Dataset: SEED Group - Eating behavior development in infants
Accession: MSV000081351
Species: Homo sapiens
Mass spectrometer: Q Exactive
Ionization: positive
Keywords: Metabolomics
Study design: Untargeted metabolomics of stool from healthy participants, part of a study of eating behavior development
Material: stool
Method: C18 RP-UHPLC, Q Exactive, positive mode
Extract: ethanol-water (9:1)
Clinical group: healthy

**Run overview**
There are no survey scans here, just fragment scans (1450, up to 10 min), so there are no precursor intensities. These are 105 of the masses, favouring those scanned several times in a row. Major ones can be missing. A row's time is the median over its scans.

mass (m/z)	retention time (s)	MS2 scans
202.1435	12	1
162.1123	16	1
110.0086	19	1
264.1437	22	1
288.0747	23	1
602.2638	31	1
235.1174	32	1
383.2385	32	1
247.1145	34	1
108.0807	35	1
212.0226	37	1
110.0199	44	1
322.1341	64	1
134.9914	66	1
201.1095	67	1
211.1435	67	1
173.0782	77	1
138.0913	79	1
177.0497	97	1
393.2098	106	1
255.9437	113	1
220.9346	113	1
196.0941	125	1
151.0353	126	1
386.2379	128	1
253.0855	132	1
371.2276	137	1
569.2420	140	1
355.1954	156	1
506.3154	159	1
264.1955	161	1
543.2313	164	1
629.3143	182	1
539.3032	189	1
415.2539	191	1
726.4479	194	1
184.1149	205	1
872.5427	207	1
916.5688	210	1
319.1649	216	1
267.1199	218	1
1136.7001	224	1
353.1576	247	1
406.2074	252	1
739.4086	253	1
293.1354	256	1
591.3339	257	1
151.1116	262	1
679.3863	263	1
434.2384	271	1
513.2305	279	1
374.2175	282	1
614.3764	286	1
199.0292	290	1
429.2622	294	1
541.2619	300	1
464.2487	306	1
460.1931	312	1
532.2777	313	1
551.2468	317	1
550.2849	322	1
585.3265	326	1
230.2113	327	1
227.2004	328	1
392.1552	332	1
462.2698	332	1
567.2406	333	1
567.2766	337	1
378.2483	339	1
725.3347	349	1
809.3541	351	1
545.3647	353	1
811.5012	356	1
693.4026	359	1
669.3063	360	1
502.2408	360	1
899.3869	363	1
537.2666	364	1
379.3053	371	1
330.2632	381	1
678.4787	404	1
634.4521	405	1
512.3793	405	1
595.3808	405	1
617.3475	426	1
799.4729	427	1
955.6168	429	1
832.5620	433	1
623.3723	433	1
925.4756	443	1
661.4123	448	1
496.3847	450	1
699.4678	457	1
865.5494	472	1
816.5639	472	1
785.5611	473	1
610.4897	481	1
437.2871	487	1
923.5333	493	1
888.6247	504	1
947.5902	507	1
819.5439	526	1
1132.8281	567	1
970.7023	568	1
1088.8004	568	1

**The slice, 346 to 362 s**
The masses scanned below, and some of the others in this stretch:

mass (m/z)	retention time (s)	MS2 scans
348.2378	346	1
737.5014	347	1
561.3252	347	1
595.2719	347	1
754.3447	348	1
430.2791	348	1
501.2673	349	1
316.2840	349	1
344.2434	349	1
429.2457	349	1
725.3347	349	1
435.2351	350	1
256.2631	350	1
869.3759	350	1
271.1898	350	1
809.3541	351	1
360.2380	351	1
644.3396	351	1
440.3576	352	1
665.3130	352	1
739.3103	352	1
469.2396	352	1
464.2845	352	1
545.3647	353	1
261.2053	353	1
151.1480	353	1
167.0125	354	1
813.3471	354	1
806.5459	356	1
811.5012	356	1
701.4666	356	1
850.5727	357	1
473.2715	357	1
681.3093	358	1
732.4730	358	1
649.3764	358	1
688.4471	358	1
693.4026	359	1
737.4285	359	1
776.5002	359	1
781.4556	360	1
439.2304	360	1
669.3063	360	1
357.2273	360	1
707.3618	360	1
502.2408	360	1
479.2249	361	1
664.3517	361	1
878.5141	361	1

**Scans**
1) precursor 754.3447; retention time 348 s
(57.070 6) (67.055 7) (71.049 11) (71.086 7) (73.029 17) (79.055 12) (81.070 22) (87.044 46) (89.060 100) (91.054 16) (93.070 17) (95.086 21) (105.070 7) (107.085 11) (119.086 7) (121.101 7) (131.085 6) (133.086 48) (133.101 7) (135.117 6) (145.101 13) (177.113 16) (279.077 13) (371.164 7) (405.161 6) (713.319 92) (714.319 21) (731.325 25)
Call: By mass alone: 145.101 C11H13+, 135.117 C10H15+, 131.085 C10H11+, 121.101 C9H13+, 119.086 C9H11+, 107.085 C8H11+, 105.070 C8H9+, 95.086 C7H11+, 93.070 C7H9+, 91.054 C7H7+, 89.060 C4H9O2+, 87.044 C4H7O2+, 81.070 C6H9+, 79.055 C6H7+, 73.029 C3H5O2+, 71.086 C5H11+, 71.049 C4H7O+, 67.055 C5H7+, 57.070 C4H9+. Commonly read as 91.054 (benzyl or tropylium), 89.060 (polyethylene glycol unit), though other structures fit. Tentative formulas, best first: C40H52NO13+ 0.11. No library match.

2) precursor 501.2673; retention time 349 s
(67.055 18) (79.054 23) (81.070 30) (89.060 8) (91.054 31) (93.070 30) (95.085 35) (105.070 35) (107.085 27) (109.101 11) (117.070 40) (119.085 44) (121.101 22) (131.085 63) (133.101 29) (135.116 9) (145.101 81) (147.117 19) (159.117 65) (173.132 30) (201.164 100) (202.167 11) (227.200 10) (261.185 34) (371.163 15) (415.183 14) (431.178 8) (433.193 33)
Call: Best ion formula, uncertain: C25H41O10+.
Peak formulas, by exact mass: m/z 67.055 C5H7+ | m/z 79.054 C6H7+ | m/z 81.070 C6H9+ | m/z 89.060 C4H9O2+ | m/z 91.054 C7H7+ | m/z 93.070 C7H9+ | m/z 95.085 C7H11+ | m/z 105.070 C8H9+ | m/z 107.085 C8H11+ | m/z 109.101 C8H13+ | m/z 117.070 C9H9+ | m/z 119.085 C9H11+ | m/z 121.101 C9H13+ | m/z 131.085 C10H11+ | m/z 135.116 C10H15+ | m/z 145.101 C11H13+ | m/z 147.117 C11H15+ | m/z 159.117 C12H15+ | m/z 173.132 C13H17+ | m/z 201.164 C15H21+ | m/z 227.200 C14H27O2+ | m/z 261.185 C17H25O2+

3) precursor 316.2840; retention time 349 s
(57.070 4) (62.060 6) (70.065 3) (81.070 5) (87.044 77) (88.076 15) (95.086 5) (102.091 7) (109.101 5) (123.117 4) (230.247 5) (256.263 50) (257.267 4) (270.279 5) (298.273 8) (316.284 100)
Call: [M+H]+ of C18H37NO3; a weak lead is 2-[dodecyl(2-hydroxyethyl)amino]ethyl acetate, CCCCCCCCCCCCN(CCO)CCOC(C)=O or something close to it.
Peak formulas, by exact mass: m/z 57.070 C4H9+ | m/z 62.060 C2H8NO+ | m/z 70.065 C4H8N+ | m/z 81.070 C6H9+ | m/z 87.044 C4H7O2+ | m/z 88.076 C4H10NO+ | m/z 95.086 C7H11+ | m/z 102.091 C5H12NO+ | m/z 109.101 C8H13+ | m/z 123.117 C9H15+ | m/z 230.247 C14H32NO+ loss of C4H6O2 | m/z 256.263 C16H34NO+ loss of C2H4O2 | m/z 270.279 C17H36NO+ loss of CH2O2 | m/z 298.273 C18H36NO2+ loss of H2O | m/z 316.284 C18H38NO3+ precursor

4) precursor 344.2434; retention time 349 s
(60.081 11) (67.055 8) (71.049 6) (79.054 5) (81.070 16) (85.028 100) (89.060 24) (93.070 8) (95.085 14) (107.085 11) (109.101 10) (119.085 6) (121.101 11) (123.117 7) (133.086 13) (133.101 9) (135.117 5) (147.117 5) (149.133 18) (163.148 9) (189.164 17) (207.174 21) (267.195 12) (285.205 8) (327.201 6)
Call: Level 3: CAR 11:1;O | C18H33NO5 | [M+H]+.
Peak formulas, by exact mass: m/z 60.081 C3H10N+ | m/z 67.055 C5H7+ | m/z 71.049 C4H7O+ | m/z 79.054 C6H7+ | m/z 81.070 C6H9+ | m/z 85.028 C4H5O2+ | m/z 93.070 C7H9+ | m/z 95.085 C7H11+ | m/z 107.085 C8H11+ | m/z 109.101 C8H13+ | m/z 119.085 C9H11+ | m/z 121.101 C9H13+ | m/z 123.117 C9H15+ | m/z 135.117 C10H15+ | m/z 147.117 C11H15+ | m/z 149.133 C11H17+ | m/z 163.148 C12H19+ | m/z 189.164 C14H21+ | m/z 207.174 C14H23O+ | m/z 267.195 C16H27O3+ loss of C2H7NO2 | m/z 285.205 C16H29O4+ loss of C2H5NO

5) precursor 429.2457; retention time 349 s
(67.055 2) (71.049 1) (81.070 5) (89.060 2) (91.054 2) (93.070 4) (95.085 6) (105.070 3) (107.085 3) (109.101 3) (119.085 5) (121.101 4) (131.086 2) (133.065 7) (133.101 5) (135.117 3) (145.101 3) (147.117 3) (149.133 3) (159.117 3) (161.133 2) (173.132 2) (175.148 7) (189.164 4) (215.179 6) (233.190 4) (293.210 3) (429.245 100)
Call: [M+Na]+ of C20H38O8; best candidate, uncertain: CCCCCCCCCC(=O)OCCOCCOCCOCCOCC(=O)O. This scan alone may not settle the call.
Ranked candidates for C20H38O8 [M+Na]+: CCCCCCCCCC(=O)OCCOCCOCCOCCOCC(=O)O: 0.67 | none of these: 0.33
Peak formulas, by exact mass: m/z 67.055 C5H7+ | m/z 71.049 C4H7O+ | m/z 81.070 C6H9+ | m/z 89.060 C4H9O2+ | m/z 91.054 C7H7+ | m/z 93.070 C7H9+ | m/z 95.085 C7H11+ | m/z 105.070 C8H9+ | m/z 107.085 C8H11+ | m/z 109.101 C8H13+ | m/z 119.085 C9H11+ | m/z 121.101 C9H13+ | m/z 131.086 C10H11+ | m/z 133.065 C9H9O+ | m/z 135.117 C10H15+ | m/z 145.101 C11H13+ | m/z 147.117 C11H15+ | m/z 149.133 C11H17+ | m/z 159.117 C12H15+ | m/z 161.133 C12H17+ | m/z 173.132 C13H17+ | m/z 175.148 C13H19+ | m/z 189.164 C14H21+ | m/z 215.179 C16H23+ | m/z 233.190 C16H25O+ | m/z 293.210 C18H29O3+ | m/z 429.245 C20H38NaO8+ precursor

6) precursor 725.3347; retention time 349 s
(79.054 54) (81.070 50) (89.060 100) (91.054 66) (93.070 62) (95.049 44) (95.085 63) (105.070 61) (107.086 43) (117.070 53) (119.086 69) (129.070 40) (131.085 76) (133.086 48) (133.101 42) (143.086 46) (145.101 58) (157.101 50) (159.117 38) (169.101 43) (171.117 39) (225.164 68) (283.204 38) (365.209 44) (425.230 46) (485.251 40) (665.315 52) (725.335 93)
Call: Losses from the precursor: C2H4O2 to 665.315. By mass alone: 171.117 C13H15+, 169.101 C13H13+, 159.117 C12H15+, 157.101 C12H13+, 145.101 C11H13+, 143.086 C11H11+, 131.085 C10H11+, 129.070 C10H9+, 119.086 C9H11+, 117.070 C9H9+, 107.086 C8H11+, 105.070 C8H9+, 95.085 C7H11+, 95.049 C6H7O+, 93.070 C7H9+, 91.054 C7H7+, 89.060 C4H9O2+, 81.070 C6H9+, 79.054 C6H7+. Commonly read as 91.054 (benzyl or tropylium), 89.060 (polyethylene glycol unit), though other structures fit. Tentative formulas, best first: C34H54NaO15+ 0.33. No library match.

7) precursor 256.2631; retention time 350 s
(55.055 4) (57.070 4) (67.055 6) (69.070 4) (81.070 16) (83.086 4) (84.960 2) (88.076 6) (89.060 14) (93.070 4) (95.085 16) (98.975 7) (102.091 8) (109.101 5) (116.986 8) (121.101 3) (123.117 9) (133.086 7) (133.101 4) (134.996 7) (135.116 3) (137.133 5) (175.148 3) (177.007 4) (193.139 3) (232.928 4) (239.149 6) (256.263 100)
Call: Best ion formula, uncertain: C16H34NO+.
Peak formulas, by exact mass: m/z 55.055 C4H7+ | m/z 57.070 C4H9+ | m/z 67.055 C5H7+ | m/z 69.070 C5H9+ | m/z 81.070 C6H9+ | m/z 83.086 C6H11+ | m/z 88.076 C4H10NO+ | m/z 93.070 C7H9+ | m/z 95.085 C7H11+ | m/z 102.091 C5H12NO+ | m/z 109.101 C8H13+ | m/z 121.101 C9H13+ | m/z 123.117 C9H15+ | m/z 135.116 C10H15+ | m/z 137.133 C10H17+ | m/z 256.263 C16H34NO+ precursor

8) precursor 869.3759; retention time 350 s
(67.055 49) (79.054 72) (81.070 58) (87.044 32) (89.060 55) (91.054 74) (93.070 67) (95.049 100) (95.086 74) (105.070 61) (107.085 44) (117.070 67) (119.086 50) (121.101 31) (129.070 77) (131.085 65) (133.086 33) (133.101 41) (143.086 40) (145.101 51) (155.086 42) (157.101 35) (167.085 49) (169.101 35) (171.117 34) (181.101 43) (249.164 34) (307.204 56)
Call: Best ion formula, uncertain: C40H62NaO19+. This spectrum alone may not be enough to confirm it.
Peak formulas, by exact mass: m/z 67.055 C5H7+ | m/z 79.054 C6H7+ | m/z 81.070 C6H9+ | m/z 87.044 C4H7O2+ | m/z 89.060 C4H9O2+ | m/z 91.054 C7H7+ | m/z 93.070 C7H9+ | m/z 95.049 C6H7O+ | m/z 95.086 C7H11+ | m/z 105.070 C8H9+ | m/z 107.085 C8H11+ | m/z 117.070 C9H9+ | m/z 119.086 C9H11+ | m/z 121.101 C9H13+ | m/z 129.070 C10H9+ | m/z 131.085 C10H11+ | m/z 143.086 C11H11+ | m/z 145.101 C11H13+ | m/z 155.086 C12H11+ | m/z 157.101 C12H13+ | m/z 167.085 C13H11+ | m/z 169.101 C13H13+ | m/z 171.117 C13H15+ | m/z 181.101 C14H13+ | m/z 249.164 C19H21+ | m/z 307.204 C20H28NaO+

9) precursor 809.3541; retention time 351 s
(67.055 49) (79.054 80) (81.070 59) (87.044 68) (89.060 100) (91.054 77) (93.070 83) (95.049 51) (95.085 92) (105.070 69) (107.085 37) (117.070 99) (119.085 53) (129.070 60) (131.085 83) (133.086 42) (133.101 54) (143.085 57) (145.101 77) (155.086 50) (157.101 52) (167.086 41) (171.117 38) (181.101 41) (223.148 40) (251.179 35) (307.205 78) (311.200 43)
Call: By mass alone: 171.117 C13H15+, 157.101 C12H13+, 155.086 C12H11+, 145.101 C11H13+, 143.085 C11H11+, 131.085 C10H11+, 129.070 C10H9+, 119.085 C9H11+, 117.070 C9H9+, 107.085 C8H11+, 105.070 C8H9+, 95.085 C7H11+, 95.049 C6H7O+, 93.070 C7H9+, 91.054 C7H7+, 89.060 C4H9O2+, 87.044 C4H7O2+, 81.070 C6H9+, 79.054 C6H7+, 67.055 C5H7+. Commonly read as 91.054 (benzyl or tropylium), 89.060 (polyethylene glycol unit), though other structures fit. No formula scored well. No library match.

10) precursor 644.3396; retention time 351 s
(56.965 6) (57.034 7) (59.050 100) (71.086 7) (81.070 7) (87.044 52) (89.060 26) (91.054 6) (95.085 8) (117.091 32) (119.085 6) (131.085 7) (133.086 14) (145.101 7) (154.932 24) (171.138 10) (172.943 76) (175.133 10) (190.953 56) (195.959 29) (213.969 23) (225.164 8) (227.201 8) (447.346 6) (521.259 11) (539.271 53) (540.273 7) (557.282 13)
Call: By mass alone: 171.138 C10H19O2+, 145.101 C11H13+, 131.085 C10H11+, 119.085 C9H11+, 117.091 C6H13O2+, 95.085 C7H11+, 91.054 C7H7+, 89.060 C4H9O2+, 87.044 C4H7O2+, 81.070 C6H9+, 71.086 C5H11+, 59.050 C3H7O+, 57.034 C3H5O+. Commonly read as 89.060 (polyethylene glycol unit), though other structures fit. No formula scored well. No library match.

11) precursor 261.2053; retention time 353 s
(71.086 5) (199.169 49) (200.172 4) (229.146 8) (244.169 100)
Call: Composition C14H29O4+; not identified further.

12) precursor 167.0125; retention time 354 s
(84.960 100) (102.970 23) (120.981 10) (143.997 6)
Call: Likely calcium adduct ion: CaC5H7N2O2+.

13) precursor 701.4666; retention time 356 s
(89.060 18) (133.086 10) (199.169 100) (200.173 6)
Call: [M+H]+ of C34H68O14, probably CCCCCCCCCC(=O)OCCOCCOCCOCCOCCOCCOCCOCCOCCOCCOCCOCCO. Likely class: Fatty Acyls.
Ranked candidates for C34H68O14 [M+H]+: CCCCCCCCCC(=O)OCCOCCOCCOCCOCCOCCOCCOCCOCCOCCOCCOCCO: 0.75 | none of these: 0.25
Peak formulas, by exact mass: m/z 89.060 C4H9O2+ from *CCOCCO | m/z 199.169 C12H23O2+ from *CCOC(=O)CCCCCCCCC

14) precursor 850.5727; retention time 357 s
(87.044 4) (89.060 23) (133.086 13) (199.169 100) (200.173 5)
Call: [M+NH4]+ of C40H80O17; best candidate, uncertain: CCCCCCCCCC(=O)OCCOCCOCCOCCOCCOCCOCCOCCOCCOCCOCCOCCOCCOCCOCCO. Likely class: Fatty Acyls.
Ranked candidates for C40H80O17 [M+NH4]+: CCCCCCCCCC(=O)OCCOCCOCCOCCOCCOCCOCCOCCOCCOCCOCCOCCOCCOCCOCCO: 0.68 | none of these: 0.32
Peak formulas, by exact mass: m/z 87.044 C4H7O2+ | m/z 89.060 C4H9O2+ | m/z 199.169 C12H23O2+

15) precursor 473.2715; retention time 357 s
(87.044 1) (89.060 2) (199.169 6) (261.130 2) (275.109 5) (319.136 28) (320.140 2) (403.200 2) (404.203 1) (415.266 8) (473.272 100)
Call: [M+Na]+ of C22H42O9; best candidate, uncertain: CCCCCCCCCC(=O)OCCOCCOCCOCCOCCOCC(=O)O. Likely class: Carboxylic acids and derivatives.
Ranked candidates for C22H42O9 [M+Na]+: CCCCCCCCCC(=O)OCCOCCOCCOCCOCCOCC(=O)O: 0.70 | none of these: 0.30
Peak formulas, by exact mass: m/z 87.044 C4H7O2+ | m/z 89.060 C4H9O2+ | m/z 199.169 C12H23O2+ | m/z 261.130 C10H22NaO6+ | m/z 275.109 C10H20NaO7+ | m/z 319.136 C12H24NaO8+ | m/z 415.266 C20H40NaO7+ loss of C2H2O2 | m/z 473.272 C22H42NaO9+ precursor

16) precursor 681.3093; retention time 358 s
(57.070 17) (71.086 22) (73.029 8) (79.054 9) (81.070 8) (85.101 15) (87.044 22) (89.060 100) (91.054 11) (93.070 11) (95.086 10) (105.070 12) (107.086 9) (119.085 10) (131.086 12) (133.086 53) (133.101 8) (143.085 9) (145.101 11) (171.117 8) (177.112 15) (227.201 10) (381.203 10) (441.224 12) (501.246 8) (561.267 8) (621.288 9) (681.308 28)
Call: By mass alone: 171.117 C13H15+, 145.101 C11H13+, 143.085 C11H11+, 131.086 C10H11+, 119.085 C9H11+, 107.086 C8H11+, 105.070 C8H9+, 95.086 C7H11+, 93.070 C7H9+, 91.054 C7H7+, 89.060 C4H9O2+, 87.044 C4H7O2+, 85.101 C6H13+, 81.070 C6H9+, 79.054 C6H7+, 73.029 C3H5O2+, 71.086 C5H11+, 57.070 C4H9+. Commonly read as 89.060 (polyethylene glycol unit), though other structures fit. Tentative formulas, best first: C32H50NaO14+ 0.33. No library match.

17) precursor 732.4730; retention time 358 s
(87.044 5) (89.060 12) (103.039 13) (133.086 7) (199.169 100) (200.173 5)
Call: [M+NH4]+ of C34H66O15; best candidate, uncertain: CCCCCCCCCC(=O)OCCOCCOCCOCCOCCOCCOCCOCCOCCOCCOCCOCC(=O)O. Likely class: Carboxylic acids and derivatives.
Ranked candidates for C34H66O15 [M+NH4]+: CCCCCCCCCC(=O)OCCOCCOCCOCCOCCOCCOCCOCCOCCOCCOCCOCC(=O)O: 0.56 | CCCCCCCCCC(=O)OCCOC(=O)COCCOCCOCCOCCOCCOCCOCCOCCOCCOCCO (in silico): 0.05 | none of these: 0.39
Peak formulas, by exact mass: m/z 87.044 C4H7O2+ | m/z 89.060 C4H9O2+ | m/z 103.039 C4H7O3+ | m/z 199.169 C12H23O2+

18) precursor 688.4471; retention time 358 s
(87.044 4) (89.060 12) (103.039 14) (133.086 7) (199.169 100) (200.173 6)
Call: [M+NH4]+ of C32H62O14; best candidate, uncertain: CCCCCCCCCC(=O)OCCOCCOCCOCCOCCOCCOCCOCCOCCOCCOCC(=O)O. Likely class: Carboxylic acids and derivatives.
Ranked candidates for C32H62O14 [M+NH4]+: CCCCCCCCCC(=O)OCCOCCOCCOCCOCCOCCOCCOCCOCCOCCOCC(=O)O: 0.50 | CCCCCCCCCC(=O)OCCOC(=O)COCCOCCOCCOCCOCCOCCOCCOCCOCCO (in silico): 0.05 | none of these: 0.45
Peak formulas, by exact mass: m/z 87.044 C4H7O2+ | m/z 89.060 C4H9O2+ | m/z 103.039 C4H7O3+ | m/z 199.169 C12H23O2+

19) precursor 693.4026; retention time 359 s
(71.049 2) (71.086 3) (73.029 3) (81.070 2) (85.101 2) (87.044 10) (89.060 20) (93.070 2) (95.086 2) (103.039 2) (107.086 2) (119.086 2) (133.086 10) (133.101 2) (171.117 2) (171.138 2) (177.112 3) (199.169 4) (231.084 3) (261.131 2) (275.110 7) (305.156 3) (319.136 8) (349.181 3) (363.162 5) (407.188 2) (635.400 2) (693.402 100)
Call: Elutes with scan 18, and together they fit one molecule, C32H62O14, as [M+NH4]+ there and [M+Na]+ here. [M+Na]+ of C32H62O14; best candidate, uncertain: CCCCCCCCCC(=O)OCCOCCOCCOCCOCCOCCOCCOCCOCCOCCOCC(=O)O.
Ranked candidates for C32H62O14 [M+Na]+: CCCCCCCCCC(=O)OCCOCCOCCOCCOCCOCCOCCOCCOCCOCCOCC(=O)O: 0.58 | none of these: 0.42
Peak formulas, by exact mass: m/z 71.049 C4H7O+ | m/z 71.086 C5H11+ | m/z 73.029 C3H5O2+ | m/z 81.070 C6H9+ | m/z 85.101 C6H13+ | m/z 87.044 C4H7O2+ | m/z 89.060 C4H9O2+ | m/z 93.070 C7H9+ | m/z 95.086 C7H11+ | m/z 103.039 C4H7O3+ | m/z 107.086 C8H11+ | m/z 119.086 C9H11+ | m/z 171.117 C13H15+ | m/z 171.138 C10H19O2+ | m/z 177.112 C8H17O4+ | m/z 199.169 C12H23O2+ | m/z 231.084 C8H16NaO6+ | m/z 261.131 C10H22NaO6+ | m/z 275.110 C10H20NaO7+ | m/z 305.156 C12H26NaO7+ | m/z 319.136 C12H24NaO8+ | m/z 363.162 C14H28NaO9+ | m/z 407.188 C16H32NaO10+ | m/z 693.402 C32H62NaO14+ precursor

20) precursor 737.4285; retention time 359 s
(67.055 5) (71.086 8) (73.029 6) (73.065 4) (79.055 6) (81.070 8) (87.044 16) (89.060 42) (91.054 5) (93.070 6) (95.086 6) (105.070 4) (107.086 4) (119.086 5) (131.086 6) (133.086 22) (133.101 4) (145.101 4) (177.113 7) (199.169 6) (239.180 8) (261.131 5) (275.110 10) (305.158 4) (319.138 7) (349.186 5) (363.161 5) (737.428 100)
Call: Elutes with scan 17, and together they fit one molecule, C34H66O15, as [M+NH4]+ there and [M+Na]+ here. [M+Na]+ of C34H66O15; best candidate, uncertain: CCCCCCCCCC(=O)OCCOCCOCCOCCOCCOCCOCCOCCOCCOCCOCCOCC(=O)O. Likely class: Carboxylic acids and derivatives. Another ion of the same compound would help confirm this.
Peak formulas, by exact mass: m/z 67.055 C5H7+ | m/z 71.086 C5H11+ | m/z 73.029 C3H5O2+ | m/z 73.065 C4H9O+ | m/z 79.055 C6H7+ | m/z 81.070 C6H9+ | m/z 87.044 C4H7O2+ | m/z 89.060 C4H9O2+ | m/z 91.054 C7H7+ | m/z 93.070 C7H9+ | m/z 95.086 C7H11+ | m/z 105.070 C8H9+ | m/z 107.086 C8H11+ | m/z 119.086 C9H11+ | m/z 131.086 C10H11+ | m/z 145.101 C11H13+ | m/z 177.113 C8H17O4+ | m/z 199.169 C12H23O2+ | m/z 239.180 C18H23+ | m/z 261.131 C10H22NaO6+ | m/z 275.110 C10H20NaO7+ | m/z 305.158 C12H26NaO7+ | m/z 319.138 C14H23O8+ | m/z 349.186 C16H29O8+ | m/z 363.161 C14H28NaO9+ | m/z 737.428 C34H66NaO15+ precursor

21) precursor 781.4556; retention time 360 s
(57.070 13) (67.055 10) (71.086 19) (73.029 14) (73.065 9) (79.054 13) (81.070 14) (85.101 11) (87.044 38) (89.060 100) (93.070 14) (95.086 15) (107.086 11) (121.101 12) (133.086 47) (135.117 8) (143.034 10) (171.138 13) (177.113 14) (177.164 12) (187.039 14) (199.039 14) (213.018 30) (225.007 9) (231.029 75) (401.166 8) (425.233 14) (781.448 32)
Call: Likely formula C36H70O16 ([M+Na]+, ion C36H70NaO16+). Likely class: Carboxylic acids and derivatives. Another ion of the same compound would help confirm this.
Peak formulas, by exact mass: m/z 57.070 C4H9+ | m/z 67.055 C5H7+ | m/z 71.086 C5H11+ | m/z 73.029 C3H5O2+ | m/z 73.065 C4H9O+ | m/z 79.054 C6H7+ | m/z 81.070 C6H9+ | m/z 85.101 C6H13+ | m/z 87.044 C4H7O2+ | m/z 89.060 C4H9O2+ | m/z 93.070 C7H9+ | m/z 95.086 C7H11+ | m/z 107.086 C8H11+ | m/z 121.101 C9H13+ | m/z 135.117 C10H15+ | m/z 143.034 C6H7O4+ | m/z 171.138 C10H19O2+ | m/z 177.113 C8H17O4+ | m/z 177.164 C13H21+ | m/z 187.039 C11H7O3+ | m/z 199.039 C12H7O3+ | m/z 231.029 C12H7O5+ | m/z 401.166 C15H29O12+ | m/z 425.233 C26H33O5+ | m/z 781.448 C36H70NaO16+ precursor

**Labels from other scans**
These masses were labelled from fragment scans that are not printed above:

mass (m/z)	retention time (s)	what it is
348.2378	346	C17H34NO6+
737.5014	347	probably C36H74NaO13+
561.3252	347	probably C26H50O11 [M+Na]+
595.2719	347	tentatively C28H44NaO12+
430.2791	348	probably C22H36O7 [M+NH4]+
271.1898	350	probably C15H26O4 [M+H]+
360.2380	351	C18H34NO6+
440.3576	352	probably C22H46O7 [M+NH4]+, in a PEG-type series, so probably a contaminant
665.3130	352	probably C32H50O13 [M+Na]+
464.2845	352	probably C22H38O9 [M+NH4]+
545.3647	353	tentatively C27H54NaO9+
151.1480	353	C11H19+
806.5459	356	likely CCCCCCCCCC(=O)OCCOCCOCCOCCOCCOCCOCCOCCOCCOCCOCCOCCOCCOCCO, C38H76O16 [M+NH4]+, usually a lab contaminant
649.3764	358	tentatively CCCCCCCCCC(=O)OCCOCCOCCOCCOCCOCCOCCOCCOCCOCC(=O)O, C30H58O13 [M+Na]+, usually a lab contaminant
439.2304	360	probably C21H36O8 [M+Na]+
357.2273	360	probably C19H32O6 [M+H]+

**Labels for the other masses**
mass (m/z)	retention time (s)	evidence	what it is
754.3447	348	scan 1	unknown
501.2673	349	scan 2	tentatively C25H41O10+
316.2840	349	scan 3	tentatively 2-[dodecyl(2-hydroxyethyl)amino]ethyl acetate or an isomer, C18H37NO3 [M+H]+, usually a lab contaminant
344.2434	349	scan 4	CAR 11:1;O, C18H33NO5 [M+H]+
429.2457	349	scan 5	tentatively CCCCCCCCCC(=O)OCCOCCOCCOCCOCC(=O)O, C20H38O8 [M+Na]+, usually a lab contaminant
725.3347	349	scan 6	unknown
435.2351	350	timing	probably [M+Na]+ of the molecule that gives 430.2791 (C22H36O7)
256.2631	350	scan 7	tentatively C16H34NO+
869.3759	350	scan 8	tentatively C40H62NaO19+
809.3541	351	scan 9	unknown
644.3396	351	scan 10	unknown
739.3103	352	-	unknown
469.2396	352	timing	probably [M+Na]+ of the molecule that gives 464.2845 (C22H38O9)
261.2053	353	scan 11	probably C14H29O4+
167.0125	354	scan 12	probably a calcium adduct ion
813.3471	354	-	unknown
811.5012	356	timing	probably [M+Na]+ of the molecule that gives 806.5459 (C38H76O16), usually a lab contaminant
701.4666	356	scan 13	likely CCCCCCCCCC(=O)OCCOCCOCCOCCOCCOCCOCCOCCOCCOCCOCCOCCO, C34H68O14 [M+H]+, usually a lab contaminant
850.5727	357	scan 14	tentatively CCCCCCCCCC(=O)OCCOCCOCCOCCOCCOCCOCCOCCOCCOCCOCCOCCOCCOCCOCCO, C40H80O17 [M+NH4]+, usually a lab contaminant
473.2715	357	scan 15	tentatively CCCCCCCCCC(=O)OCCOCCOCCOCCOCCOCC(=O)O, C22H42O9 [M+Na]+, usually a lab contaminant
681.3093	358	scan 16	unknown
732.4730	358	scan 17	tentatively CCCCCCCCCC(=O)OCCOCCOCCOCCOCCOCCOCCOCCOCCOCCOCCOCC(=O)O, C34H66O15 [M+NH4]+, usually a lab contaminant
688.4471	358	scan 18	tentatively CCCCCCCCCC(=O)OCCOCCOCCOCCOCCOCCOCCOCCOCCOCCOCC(=O)O, C32H62O14 [M+NH4]+, usually a lab contaminant
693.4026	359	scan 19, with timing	probably [M+Na]+ of the molecule that gives 688.4471 (C32H62O14), usually a lab contaminant
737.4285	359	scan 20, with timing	probably [M+Na]+ of the molecule that gives 732.4730 (C34H66O15), usually a lab contaminant
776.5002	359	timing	probably [M+NH4]+ of the molecule that gives 781.4556 (C36H70O16)
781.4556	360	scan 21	probably C36H70O16 [M+Na]+
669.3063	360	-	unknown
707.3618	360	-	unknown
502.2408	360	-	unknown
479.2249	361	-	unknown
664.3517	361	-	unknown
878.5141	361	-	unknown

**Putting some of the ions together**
- At 348 s, 2 masses probably come from one molecule, C22H36O7: 430.2791 [M+NH4]+ and 435.2351 [M+Na]+.
- At 352 s, 2 masses probably come from one molecule, C22H38O9: 464.2845 [M+NH4]+ and 469.2396 [M+Na]+.
- At 356 s, 2 masses probably come from one molecule, likely CCCCCCCCCC(=O)OCCOCCOCCOCCOCCOCCOCCOCCOCCOCCOCCOCCOCCOCCO (C38H76O16), usually a lab contaminant: 806.5459 [M+NH4]+ and 811.5012 [M+Na]+.
- At 358 s, 2 masses probably come from one molecule, tentatively CCCCCCCCCC(=O)OCCOCCOCCOCCOCCOCCOCCOCCOCCOCCOCCOCC(=O)O (C34H66O15), usually a lab contaminant: 732.4730 [M+NH4]+ and 737.4285 [M+Na]+.
- At 358 s, 2 masses probably come from one molecule, tentatively CCCCCCCCCC(=O)OCCOCCOCCOCCOCCOCCOCCOCCOCCOCCOCC(=O)O (C32H62O14), usually a lab contaminant: 688.4471 [M+NH4]+ and 693.4026 [M+Na]+.
- At 360 s, 2 masses probably come from one molecule, C36H70O16: 781.4556 [M+Na]+ and 776.5002 [M+NH4]+.